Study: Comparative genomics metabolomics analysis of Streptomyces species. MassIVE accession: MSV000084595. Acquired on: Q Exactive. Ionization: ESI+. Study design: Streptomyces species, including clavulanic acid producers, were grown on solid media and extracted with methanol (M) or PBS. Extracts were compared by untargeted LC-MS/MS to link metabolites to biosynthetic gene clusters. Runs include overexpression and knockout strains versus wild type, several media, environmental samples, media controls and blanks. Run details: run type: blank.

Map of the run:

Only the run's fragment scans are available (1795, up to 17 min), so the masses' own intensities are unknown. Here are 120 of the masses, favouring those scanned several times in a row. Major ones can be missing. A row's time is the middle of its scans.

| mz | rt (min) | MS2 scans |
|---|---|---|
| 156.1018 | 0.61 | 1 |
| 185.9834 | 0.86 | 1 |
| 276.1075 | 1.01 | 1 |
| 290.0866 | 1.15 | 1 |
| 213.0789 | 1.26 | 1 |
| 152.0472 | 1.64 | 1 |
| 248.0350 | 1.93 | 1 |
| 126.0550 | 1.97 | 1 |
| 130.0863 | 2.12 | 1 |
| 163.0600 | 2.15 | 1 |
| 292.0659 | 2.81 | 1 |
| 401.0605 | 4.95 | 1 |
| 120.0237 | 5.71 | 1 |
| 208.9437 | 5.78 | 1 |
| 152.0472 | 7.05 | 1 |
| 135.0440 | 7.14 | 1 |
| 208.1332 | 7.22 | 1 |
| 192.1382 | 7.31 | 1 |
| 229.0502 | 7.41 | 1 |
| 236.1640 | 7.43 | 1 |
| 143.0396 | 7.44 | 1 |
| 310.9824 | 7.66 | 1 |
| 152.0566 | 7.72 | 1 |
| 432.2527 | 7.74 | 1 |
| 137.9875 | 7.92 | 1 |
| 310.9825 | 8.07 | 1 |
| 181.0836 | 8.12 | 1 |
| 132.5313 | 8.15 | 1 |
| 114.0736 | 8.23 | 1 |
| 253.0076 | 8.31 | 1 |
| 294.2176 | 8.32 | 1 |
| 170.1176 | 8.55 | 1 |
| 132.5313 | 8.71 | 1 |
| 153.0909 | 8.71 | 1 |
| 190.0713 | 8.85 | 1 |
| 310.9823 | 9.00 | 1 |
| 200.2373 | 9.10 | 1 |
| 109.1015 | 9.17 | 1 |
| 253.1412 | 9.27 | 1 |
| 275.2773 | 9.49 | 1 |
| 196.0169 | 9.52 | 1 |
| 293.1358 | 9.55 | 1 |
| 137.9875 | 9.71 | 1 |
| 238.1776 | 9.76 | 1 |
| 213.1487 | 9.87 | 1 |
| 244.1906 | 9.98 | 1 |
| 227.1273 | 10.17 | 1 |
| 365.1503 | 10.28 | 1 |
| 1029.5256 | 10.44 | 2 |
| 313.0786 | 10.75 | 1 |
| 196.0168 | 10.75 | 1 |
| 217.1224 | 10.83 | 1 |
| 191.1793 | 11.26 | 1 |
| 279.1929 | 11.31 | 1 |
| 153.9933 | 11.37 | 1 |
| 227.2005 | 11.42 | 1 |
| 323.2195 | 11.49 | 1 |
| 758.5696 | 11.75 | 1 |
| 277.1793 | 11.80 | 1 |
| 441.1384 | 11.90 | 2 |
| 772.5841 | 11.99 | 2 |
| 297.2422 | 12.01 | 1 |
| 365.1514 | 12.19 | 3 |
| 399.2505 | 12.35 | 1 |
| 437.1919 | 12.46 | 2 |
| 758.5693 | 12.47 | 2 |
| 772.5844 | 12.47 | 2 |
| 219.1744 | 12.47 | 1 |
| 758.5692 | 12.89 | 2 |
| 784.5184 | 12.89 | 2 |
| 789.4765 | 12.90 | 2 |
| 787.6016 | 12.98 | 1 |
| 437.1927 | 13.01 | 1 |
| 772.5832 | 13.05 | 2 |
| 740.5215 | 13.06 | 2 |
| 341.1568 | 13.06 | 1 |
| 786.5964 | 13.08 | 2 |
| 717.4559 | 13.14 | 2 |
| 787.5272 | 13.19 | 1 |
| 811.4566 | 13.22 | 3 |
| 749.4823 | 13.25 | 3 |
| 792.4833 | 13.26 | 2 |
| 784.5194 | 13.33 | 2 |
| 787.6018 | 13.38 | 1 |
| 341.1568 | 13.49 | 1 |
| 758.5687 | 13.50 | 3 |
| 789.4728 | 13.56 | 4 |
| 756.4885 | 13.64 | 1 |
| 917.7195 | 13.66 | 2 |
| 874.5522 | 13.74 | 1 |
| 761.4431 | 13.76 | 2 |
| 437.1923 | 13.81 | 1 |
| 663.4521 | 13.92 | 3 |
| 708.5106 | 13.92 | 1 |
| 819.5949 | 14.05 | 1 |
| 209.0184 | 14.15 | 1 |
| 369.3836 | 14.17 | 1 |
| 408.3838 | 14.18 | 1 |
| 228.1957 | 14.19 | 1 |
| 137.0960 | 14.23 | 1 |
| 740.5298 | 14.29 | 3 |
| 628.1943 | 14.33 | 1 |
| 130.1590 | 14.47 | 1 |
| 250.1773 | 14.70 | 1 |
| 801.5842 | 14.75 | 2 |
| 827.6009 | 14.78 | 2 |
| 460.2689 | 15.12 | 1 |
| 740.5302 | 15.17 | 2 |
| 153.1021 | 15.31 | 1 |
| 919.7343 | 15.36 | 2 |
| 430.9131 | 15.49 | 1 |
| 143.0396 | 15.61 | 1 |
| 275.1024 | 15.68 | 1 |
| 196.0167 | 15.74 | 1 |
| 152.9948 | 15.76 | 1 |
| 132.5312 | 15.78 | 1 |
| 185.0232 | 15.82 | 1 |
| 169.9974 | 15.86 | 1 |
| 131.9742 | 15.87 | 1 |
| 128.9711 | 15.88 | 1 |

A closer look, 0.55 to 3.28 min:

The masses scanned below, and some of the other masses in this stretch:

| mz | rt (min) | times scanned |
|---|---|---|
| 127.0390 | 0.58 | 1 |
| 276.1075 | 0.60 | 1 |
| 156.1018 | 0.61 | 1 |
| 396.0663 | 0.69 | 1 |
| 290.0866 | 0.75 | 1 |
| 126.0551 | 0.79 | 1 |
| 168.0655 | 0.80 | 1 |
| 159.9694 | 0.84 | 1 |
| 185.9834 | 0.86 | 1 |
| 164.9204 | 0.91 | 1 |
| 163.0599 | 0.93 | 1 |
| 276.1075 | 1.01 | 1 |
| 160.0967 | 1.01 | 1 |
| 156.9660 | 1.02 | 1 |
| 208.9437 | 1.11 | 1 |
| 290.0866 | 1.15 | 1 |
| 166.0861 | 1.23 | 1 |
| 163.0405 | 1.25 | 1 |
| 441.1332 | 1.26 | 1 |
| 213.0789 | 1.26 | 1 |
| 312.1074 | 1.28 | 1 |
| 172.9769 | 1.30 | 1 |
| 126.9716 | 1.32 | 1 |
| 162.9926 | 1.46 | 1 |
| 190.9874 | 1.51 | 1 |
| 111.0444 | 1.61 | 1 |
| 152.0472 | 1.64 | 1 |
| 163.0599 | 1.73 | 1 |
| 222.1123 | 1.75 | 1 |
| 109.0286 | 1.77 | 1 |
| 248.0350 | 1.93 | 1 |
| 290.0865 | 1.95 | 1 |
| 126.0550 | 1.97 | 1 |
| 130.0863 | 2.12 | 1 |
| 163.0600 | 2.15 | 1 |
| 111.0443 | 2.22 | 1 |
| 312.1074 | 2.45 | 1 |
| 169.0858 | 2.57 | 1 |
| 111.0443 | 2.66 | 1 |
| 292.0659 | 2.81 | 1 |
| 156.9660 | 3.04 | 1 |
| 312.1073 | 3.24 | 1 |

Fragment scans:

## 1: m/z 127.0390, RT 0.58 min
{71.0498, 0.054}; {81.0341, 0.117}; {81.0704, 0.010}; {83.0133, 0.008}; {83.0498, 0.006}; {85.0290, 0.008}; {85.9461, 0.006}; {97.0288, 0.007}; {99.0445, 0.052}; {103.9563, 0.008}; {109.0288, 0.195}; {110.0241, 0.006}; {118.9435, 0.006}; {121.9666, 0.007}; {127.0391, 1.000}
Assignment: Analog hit: patulin | O=C1C=C2C(=CCOC2O)O1 | [M+H]+ | delta -27.9949 | -CO. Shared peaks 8, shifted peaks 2. That gives C6H6O3 ([M+H]+). The formula is firmer than the structure.
Annotated peaks: 71.0498 C4H7O+ (C2O2 lost); 81.0341 C5H5O+ (CH2O2 lost); 83.0133 C4H3O2+ (C2H4O lost); 83.0498 C5H7O+ (CO2 lost); 85.0290 C4H5O2+ (C2H2O lost); 99.0445 C5H7O2+ (CO lost); 109.0288 C6H5O2+ (H2O lost); 127.0391 C6H7O3+ precursor

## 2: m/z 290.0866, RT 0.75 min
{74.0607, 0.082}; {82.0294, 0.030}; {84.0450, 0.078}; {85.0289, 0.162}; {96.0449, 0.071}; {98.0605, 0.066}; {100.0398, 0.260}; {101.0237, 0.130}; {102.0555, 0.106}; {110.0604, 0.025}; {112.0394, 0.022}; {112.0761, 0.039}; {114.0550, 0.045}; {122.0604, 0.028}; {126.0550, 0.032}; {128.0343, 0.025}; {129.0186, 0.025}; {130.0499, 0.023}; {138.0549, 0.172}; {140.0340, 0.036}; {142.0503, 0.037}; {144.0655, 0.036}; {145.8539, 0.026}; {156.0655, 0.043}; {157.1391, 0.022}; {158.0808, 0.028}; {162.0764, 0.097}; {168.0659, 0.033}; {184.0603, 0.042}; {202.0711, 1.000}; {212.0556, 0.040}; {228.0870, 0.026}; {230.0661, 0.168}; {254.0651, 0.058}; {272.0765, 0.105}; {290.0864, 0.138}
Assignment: Composition C11H16NO8+; not identified further.
Annotated peaks: 74.0607 C3H8NO+; 84.0450 C4H6NO+; 85.0289 C4H5O2+; 96.0449 C5H6NO+; 98.0605 C5H8NO+; 100.0398 C4H6NO2+; 101.0237 C4H5O3+; 102.0555 C4H8NO2+; 114.0550 C5H8NO2+; 138.0549 C7H8NO2+; 156.0655 C7H10NO3+; 162.0764 C6H12NO4+; 184.0603 C8H10NO4+; 202.0711 C8H12NO5+ (C3H4O3 lost); 212.0556 C9H10NO5+ (C2H6O3 lost); 230.0661 C9H12NO6+ (C2H4O2 lost); 272.0765 C11H14NO7+ (H2O lost); 290.0864 C11H16NO8+ precursor

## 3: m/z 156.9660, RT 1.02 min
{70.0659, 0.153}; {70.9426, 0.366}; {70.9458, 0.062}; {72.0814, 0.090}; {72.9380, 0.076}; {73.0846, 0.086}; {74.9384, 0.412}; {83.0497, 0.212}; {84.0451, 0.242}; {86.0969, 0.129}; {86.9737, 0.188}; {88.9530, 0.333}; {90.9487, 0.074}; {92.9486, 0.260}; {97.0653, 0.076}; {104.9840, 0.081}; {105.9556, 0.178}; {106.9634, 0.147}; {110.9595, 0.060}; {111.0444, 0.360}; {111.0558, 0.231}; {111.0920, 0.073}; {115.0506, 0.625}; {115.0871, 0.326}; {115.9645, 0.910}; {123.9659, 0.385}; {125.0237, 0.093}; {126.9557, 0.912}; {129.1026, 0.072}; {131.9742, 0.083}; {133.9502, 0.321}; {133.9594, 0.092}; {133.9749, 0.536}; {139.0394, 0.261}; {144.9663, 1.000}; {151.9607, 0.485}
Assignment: Reads as inorganic or metal-containing ion.

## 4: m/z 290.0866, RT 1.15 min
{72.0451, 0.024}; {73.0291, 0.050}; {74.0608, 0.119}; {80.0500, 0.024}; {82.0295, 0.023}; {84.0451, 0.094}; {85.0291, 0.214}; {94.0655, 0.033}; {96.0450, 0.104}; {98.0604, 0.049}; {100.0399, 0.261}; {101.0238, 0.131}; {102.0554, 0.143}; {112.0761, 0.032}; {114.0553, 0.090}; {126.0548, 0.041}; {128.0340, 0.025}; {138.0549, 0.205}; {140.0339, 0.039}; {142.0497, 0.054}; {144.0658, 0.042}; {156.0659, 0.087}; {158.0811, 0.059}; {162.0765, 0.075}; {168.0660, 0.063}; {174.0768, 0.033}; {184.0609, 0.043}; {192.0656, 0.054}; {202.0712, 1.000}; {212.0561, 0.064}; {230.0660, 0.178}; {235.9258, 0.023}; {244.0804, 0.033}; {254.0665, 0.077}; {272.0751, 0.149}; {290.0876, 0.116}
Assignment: Composition C11H16NO8+; not identified further.
Annotated peaks: 73.0291 C3H5O2+; 74.0608 C3H8NO+; 84.0451 C4H6NO+; 85.0291 C4H5O2+; 96.0450 C5H6NO+; 98.0604 C5H8NO+; 100.0399 C4H6NO2+; 101.0238 C4H5O3+; 102.0554 C4H8NO2+; 114.0553 C5H8NO2+; 126.0548 C6H8NO2+; 138.0549 C7H8NO2+; 142.0497 C6H8NO3+; 144.0658 C6H10NO3+; 156.0659 C7H10NO3+; 158.0811 C7H12NO3+; 162.0765 C6H12NO4+; 168.0660 C8H10NO3+; 184.0609 C8H10NO4+; 192.0656 C10H10NO3+; 202.0712 C8H12NO5+ (C3H4O3 lost); 212.0561 C9H10NO5+ (C2H6O3 lost); 230.0660 C9H12NO6+ (C2H4O2 lost); 254.0665 C11H12NO6+ (2 H2O lost); 290.0876 C11H16NO8+ precursor

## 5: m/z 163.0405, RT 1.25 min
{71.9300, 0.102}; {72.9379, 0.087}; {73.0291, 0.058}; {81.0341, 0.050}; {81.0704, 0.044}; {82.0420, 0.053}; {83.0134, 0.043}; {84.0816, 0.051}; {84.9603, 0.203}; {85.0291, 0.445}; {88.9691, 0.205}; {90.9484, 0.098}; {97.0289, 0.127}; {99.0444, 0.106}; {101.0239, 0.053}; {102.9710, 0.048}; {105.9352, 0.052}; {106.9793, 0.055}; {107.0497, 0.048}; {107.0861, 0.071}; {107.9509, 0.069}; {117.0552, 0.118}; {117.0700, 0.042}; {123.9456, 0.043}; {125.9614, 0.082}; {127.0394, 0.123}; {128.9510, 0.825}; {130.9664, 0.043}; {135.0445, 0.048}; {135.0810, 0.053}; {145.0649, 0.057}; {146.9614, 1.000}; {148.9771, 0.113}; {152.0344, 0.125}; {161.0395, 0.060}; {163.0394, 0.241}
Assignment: Small ions: 99.0444 C5H7O2+, 97.0289 C5H5O2+, 85.0291 C4H5O2+, 84.0816 C5H10N+.

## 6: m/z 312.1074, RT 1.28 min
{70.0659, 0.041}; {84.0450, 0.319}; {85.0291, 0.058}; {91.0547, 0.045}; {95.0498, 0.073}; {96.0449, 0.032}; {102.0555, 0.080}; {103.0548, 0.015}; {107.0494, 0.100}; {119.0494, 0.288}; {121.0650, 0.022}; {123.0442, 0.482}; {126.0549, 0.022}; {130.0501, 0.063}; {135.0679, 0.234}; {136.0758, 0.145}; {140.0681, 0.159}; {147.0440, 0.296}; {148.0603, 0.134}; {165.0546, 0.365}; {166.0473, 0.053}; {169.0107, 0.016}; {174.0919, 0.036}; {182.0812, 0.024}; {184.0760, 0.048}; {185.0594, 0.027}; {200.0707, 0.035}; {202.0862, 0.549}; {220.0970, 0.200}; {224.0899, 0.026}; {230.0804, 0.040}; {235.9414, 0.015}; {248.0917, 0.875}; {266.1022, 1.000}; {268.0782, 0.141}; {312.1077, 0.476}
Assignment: Likely formula C14H17NO7 ([M+H]+, ion C14H18NO7+).
Chance of each structure for C14H17NO7 [M+H]+: O=C(O)CCC(NC(Cc1ccc(O)cc1)C(=O)O)C(=O)O (0.15); something else (0.85)
Annotated peaks: 70.0659 C4H8N+; 84.0450 C4H6NO+; 85.0291 C4H5O2+; 91.0547 C7H7+; 95.0498 C6H7O+; 102.0555 C4H8NO2+; 107.0494 C7H7O+; 119.0494 C8H7O+; 123.0442 C7H7O2+; 130.0501 C5H8NO3+; 135.0679 C8H9NO+•; 136.0758 C8H10NO+; 147.0440 C9H7O2+; 148.0603 C5H10NO4+; 165.0546 C9H9O3+; 184.0760 C12H10NO+; 202.0862 C12H12NO2+; 220.0970 C12H14NO3+ (C2H4O4 lost); 248.0917 C13H14NO4+ (CH2O2 + H2O lost); 312.1077 C14H18NO7+ precursor

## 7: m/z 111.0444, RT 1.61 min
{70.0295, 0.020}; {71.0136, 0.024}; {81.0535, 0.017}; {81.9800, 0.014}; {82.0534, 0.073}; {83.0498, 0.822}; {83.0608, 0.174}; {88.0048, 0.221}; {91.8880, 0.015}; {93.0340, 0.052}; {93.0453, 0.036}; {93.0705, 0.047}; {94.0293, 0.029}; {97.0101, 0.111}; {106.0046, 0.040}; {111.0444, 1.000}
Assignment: Tentative composition C6H7O2+.
Chance of each structure for C6H6O2 [M+H]+: Catechol, Oc1ccccc1O (0.15); Resorcinol, Oc1cccc(O)c1 (0.05); methyl (E)-pent-2-en-4-ynoate, C#CC=CC(=O)OC (0.04); something else (0.76)
Annotated peaks: 83.0498 C5H7O+ (CO lost); 93.0340 C6H5O+ (H2O lost); 111.0444 C6H7O2+ precursor

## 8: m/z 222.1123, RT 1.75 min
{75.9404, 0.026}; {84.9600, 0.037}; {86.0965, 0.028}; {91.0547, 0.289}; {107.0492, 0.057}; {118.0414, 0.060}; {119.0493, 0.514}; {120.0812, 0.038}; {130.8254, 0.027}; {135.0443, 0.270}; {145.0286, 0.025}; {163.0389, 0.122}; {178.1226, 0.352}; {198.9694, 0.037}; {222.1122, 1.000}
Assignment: Composition C12H16NO3+; not identified further.
Annotated peaks: 86.0965 C5H12N+; 91.0547 C7H7+; 107.0492 C7H7O+; 118.0414 C8H6O+•; 119.0493 C8H7O+; 120.0812 C8H10N+; 135.0443 C8H7O2+ (C4H9NO lost); 145.0286 C9H5O2+; 163.0389 C9H7O3+ (C3H9N lost); 178.1226 C11H16NO+ (CO2 lost); 222.1122 C12H16NO3+ precursor

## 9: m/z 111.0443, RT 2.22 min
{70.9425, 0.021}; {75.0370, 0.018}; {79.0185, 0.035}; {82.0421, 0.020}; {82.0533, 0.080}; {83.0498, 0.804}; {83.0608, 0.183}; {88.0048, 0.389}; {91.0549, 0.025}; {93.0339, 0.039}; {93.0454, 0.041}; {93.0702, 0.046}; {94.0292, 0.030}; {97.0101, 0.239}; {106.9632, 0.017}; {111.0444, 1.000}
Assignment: Tentative composition C6H7O2+.

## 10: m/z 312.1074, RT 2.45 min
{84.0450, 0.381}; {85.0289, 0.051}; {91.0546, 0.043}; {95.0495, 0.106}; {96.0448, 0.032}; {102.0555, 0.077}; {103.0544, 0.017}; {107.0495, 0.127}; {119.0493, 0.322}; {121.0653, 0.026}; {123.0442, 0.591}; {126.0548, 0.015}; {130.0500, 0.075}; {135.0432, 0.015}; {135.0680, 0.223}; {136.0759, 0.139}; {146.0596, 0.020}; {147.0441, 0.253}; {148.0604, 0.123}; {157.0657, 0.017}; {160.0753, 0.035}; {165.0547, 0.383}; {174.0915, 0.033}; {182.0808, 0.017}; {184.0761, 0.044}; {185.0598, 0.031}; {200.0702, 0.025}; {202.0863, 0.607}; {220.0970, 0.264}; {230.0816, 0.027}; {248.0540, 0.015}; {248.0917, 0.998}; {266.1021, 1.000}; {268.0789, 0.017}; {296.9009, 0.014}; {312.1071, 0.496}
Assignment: Likely formula C14H17NO7 ([M+H]+, ion C14H18NO7+). Likely class: Carboxylic acids and derivatives.
Chance of each structure for C14H17NO7 [M+H]+: O=C(O)CCC(NC(Cc1ccc(O)cc1)C(=O)O)C(=O)O (0.15); something else (0.85)
Annotated peaks: 84.0450 C4H6NO+; 85.0289 C4H5O2+; 91.0546 C7H7+; 95.0495 C6H7O+; 102.0555 C4H8NO2+; 107.0495 C7H7O+; 119.0493 C8H7O+; 123.0442 C7H7O2+; 130.0500 C5H8NO3+; 135.0680 C8H9NO+•; 136.0759 C8H10NO+; 147.0441 C9H7O2+; 148.0604 C5H10NO4+; 165.0547 C9H9O3+; 184.0761 C12H10NO+; 202.0863 C12H12NO2+; 220.0970 C12H14NO3+ (C2H4O4 lost); 248.0917 C13H14NO4+ (CH2O2 + H2O lost); 312.1071 C14H18NO7+ precursor

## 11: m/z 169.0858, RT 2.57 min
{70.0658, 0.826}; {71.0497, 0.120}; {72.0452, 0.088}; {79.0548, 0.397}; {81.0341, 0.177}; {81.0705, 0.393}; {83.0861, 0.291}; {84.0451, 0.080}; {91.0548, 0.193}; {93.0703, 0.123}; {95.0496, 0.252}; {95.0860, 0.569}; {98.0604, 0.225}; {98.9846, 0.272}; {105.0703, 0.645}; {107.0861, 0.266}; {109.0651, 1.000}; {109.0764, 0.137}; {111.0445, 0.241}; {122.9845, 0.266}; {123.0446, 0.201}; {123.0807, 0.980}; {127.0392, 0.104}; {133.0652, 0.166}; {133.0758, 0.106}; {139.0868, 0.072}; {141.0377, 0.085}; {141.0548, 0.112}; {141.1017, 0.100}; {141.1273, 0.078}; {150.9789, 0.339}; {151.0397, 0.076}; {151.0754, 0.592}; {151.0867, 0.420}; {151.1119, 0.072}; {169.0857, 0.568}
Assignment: Mass differences fit H2O to 151.0754, CH2O2 to 123.0807, C2H4O2 to 109.0651, CH2O2 + H2O to 105.0703. Small ions: 141.0548 C7H9O3+, 139.0868 C7H11N2O+, 127.0392 C6H7O3+, 123.0807 C8H11O+, 123.0446 C7H7O2+, 111.0445 C6H7O2+, 109.0764 C6H9N2+, 109.0651 C7H9O+, 107.0861 C8H11+, 105.0703 C8H9+, 98.0604 C5H8NO+, 95.0860 C7H11+, 95.0496 C6H7O+, 93.0703 C7H9+, 91.0548 C7H7+, 83.0861 C6H11+, 81.0705 C6H9+, 81.0341 C5H5O+, 79.0548 C6H7+, 71.0497 C4H7O+. Often a marker: 91.0548 (benzyl or tropylium); isomers are possible.

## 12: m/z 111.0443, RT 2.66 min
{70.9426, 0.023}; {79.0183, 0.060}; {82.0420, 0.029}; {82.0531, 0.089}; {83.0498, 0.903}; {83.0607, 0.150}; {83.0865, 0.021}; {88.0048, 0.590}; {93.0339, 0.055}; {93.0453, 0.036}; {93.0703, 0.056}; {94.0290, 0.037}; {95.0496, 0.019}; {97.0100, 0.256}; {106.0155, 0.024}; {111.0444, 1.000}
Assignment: Tentative composition C6H7O2+.

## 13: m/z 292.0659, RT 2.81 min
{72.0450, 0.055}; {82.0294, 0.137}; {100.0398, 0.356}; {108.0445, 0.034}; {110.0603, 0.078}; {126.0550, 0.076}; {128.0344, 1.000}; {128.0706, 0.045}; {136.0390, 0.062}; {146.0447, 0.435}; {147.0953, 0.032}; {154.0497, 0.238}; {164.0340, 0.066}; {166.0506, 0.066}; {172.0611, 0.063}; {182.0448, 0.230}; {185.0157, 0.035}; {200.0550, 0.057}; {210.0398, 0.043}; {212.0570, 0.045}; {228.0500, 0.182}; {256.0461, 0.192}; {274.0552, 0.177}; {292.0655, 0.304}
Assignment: Composition C10H14NO9+; not identified further.
Annotated peaks: 72.0450 C3H6NO+; 82.0294 C4H4NO+; 100.0398 C4H6NO2+; 110.0603 C6H8NO+; 126.0550 C6H8NO2+; 128.0344 C5H6NO3+; 128.0706 C6H10NO2+; 136.0390 C7H6NO2+; 146.0447 C5H8NO4+; 154.0497 C7H8NO3+; 164.0340 C8H6NO3+; 166.0506 C8H8NO3+; 172.0611 C7H10NO4+; 182.0448 C8H8NO4+; 210.0398 C9H8NO5+; 212.0570 C9H10NO5+ (CH4O4 lost); 256.0461 C10H10NO7+ (2 H2O lost); 292.0655 C10H14NO9+ precursor

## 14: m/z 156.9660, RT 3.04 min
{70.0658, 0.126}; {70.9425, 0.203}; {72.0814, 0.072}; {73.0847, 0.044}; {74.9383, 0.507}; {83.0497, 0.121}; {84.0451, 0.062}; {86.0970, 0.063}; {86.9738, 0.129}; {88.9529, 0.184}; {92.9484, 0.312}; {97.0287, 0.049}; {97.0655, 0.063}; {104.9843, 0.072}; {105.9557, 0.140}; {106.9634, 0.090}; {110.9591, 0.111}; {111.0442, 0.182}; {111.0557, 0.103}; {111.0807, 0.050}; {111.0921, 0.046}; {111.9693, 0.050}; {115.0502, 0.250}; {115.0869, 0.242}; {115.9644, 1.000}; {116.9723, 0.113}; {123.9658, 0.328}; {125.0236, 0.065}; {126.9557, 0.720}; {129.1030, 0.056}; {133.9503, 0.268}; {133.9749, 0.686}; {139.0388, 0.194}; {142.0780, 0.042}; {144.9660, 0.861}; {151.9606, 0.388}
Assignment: Reads as inorganic or metal-containing ion.

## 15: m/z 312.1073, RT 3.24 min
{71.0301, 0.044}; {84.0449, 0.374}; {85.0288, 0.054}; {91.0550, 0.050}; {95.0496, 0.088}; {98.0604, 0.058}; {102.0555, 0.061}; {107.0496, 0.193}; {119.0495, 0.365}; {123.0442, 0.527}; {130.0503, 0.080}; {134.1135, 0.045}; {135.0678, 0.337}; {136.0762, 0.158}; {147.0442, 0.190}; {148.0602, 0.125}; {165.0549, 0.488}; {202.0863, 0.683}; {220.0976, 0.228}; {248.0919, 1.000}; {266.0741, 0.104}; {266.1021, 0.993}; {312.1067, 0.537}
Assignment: [M+H]+ of C14H17NO7; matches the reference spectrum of O=C(O)CCC(NC(Cc1ccc(O)cc1)C(=O)O)C(=O)O. No standard was run, so an isomer is possible.
Annotated peaks: 84.0449 C4H6NO+; 85.0288 C4H5O2+; 91.0550 C7H7+ benzyl/tropylium; 95.0496 C6H7O+ from *c1ccc(O)cc1; 102.0555 C4H8NO2+; 107.0496 C7H7O+ hydroxybenzyl; 119.0495 C8H7O+; 123.0442 C7H7O2+; 130.0503 C5H8NO3+; 135.0678 C8H9NO+•; 136.0762 C8H10NO+ tyrosine immonium; 147.0442 C9H7O2+; 148.0602 C5H10NO4+ from *NC(CCC(=O)O)C(=O)O; 165.0549 C9H9O3+ from *C(Cc1ccc(O)cc1)C(=O)O; 202.0863 C12H12NO2+; 220.0976 C12H14NO3+ (C2H4O4 lost); 248.0919 C13H14NO4+ (CH2O2 + H2O lost); 312.1067 C14H18NO7+ precursor

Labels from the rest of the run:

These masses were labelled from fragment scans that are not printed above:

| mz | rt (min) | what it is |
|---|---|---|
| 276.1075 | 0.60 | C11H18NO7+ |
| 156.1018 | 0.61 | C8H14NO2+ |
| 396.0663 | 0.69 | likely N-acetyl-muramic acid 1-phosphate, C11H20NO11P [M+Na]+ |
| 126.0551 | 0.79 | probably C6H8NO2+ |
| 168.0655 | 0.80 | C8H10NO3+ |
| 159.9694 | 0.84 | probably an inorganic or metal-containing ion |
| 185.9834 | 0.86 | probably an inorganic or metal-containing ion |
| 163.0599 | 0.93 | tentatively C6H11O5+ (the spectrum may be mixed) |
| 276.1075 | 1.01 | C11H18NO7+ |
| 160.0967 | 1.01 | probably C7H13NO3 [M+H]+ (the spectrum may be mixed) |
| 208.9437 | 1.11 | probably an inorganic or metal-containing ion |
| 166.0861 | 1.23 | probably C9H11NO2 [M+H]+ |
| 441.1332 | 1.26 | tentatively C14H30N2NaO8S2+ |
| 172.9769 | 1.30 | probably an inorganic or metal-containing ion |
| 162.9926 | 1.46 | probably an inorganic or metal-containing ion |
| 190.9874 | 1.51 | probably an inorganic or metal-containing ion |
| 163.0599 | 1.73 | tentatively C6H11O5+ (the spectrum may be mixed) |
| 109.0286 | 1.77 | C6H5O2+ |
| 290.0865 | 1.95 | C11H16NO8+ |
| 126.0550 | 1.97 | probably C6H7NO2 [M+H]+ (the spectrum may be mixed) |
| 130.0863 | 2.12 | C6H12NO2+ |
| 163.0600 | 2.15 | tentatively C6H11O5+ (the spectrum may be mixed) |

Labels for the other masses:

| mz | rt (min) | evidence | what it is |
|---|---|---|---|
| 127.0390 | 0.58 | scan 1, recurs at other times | probably C6H6O3 [M+H]+ (perhaps background, or a peak's tail) |
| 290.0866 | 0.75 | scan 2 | C11H16NO8+ |
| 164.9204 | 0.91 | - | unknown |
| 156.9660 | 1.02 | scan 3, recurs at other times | probably an inorganic or metal-containing ion (perhaps background, or a peak's tail) |
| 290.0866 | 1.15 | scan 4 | C11H16NO8+ |
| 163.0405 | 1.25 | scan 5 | unknown |
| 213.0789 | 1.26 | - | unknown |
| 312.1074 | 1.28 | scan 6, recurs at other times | probably C14H17NO7 [M+H]+ (perhaps background, or a peak's tail) |
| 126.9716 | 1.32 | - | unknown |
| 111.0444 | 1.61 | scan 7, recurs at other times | tentatively C6H7O2+ (perhaps background, or a peak's tail) |
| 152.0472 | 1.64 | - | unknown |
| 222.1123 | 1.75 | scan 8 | C12H16NO3+ |
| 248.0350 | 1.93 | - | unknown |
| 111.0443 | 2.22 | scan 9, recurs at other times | tentatively C6H7O2+ (perhaps background, or a peak's tail) |
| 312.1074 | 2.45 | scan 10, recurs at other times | probably C14H17NO7 [M+H]+ (perhaps background, or a peak's tail) |
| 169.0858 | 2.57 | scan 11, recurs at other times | unknown (perhaps background, or a peak's tail) |
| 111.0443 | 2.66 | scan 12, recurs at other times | tentatively C6H7O2+ (perhaps background, or a peak's tail) |
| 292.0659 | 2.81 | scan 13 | C10H14NO9+ |
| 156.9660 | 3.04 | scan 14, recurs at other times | probably an inorganic or metal-containing ion (perhaps background, or a peak's tail) |
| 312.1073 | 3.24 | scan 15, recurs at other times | putatively O=C(O)CCC(NC(Cc1ccc(O)cc1)C(=O)O)C(=O)O, C14H17NO7 [M+H]+ (perhaps background, or a peak's tail) |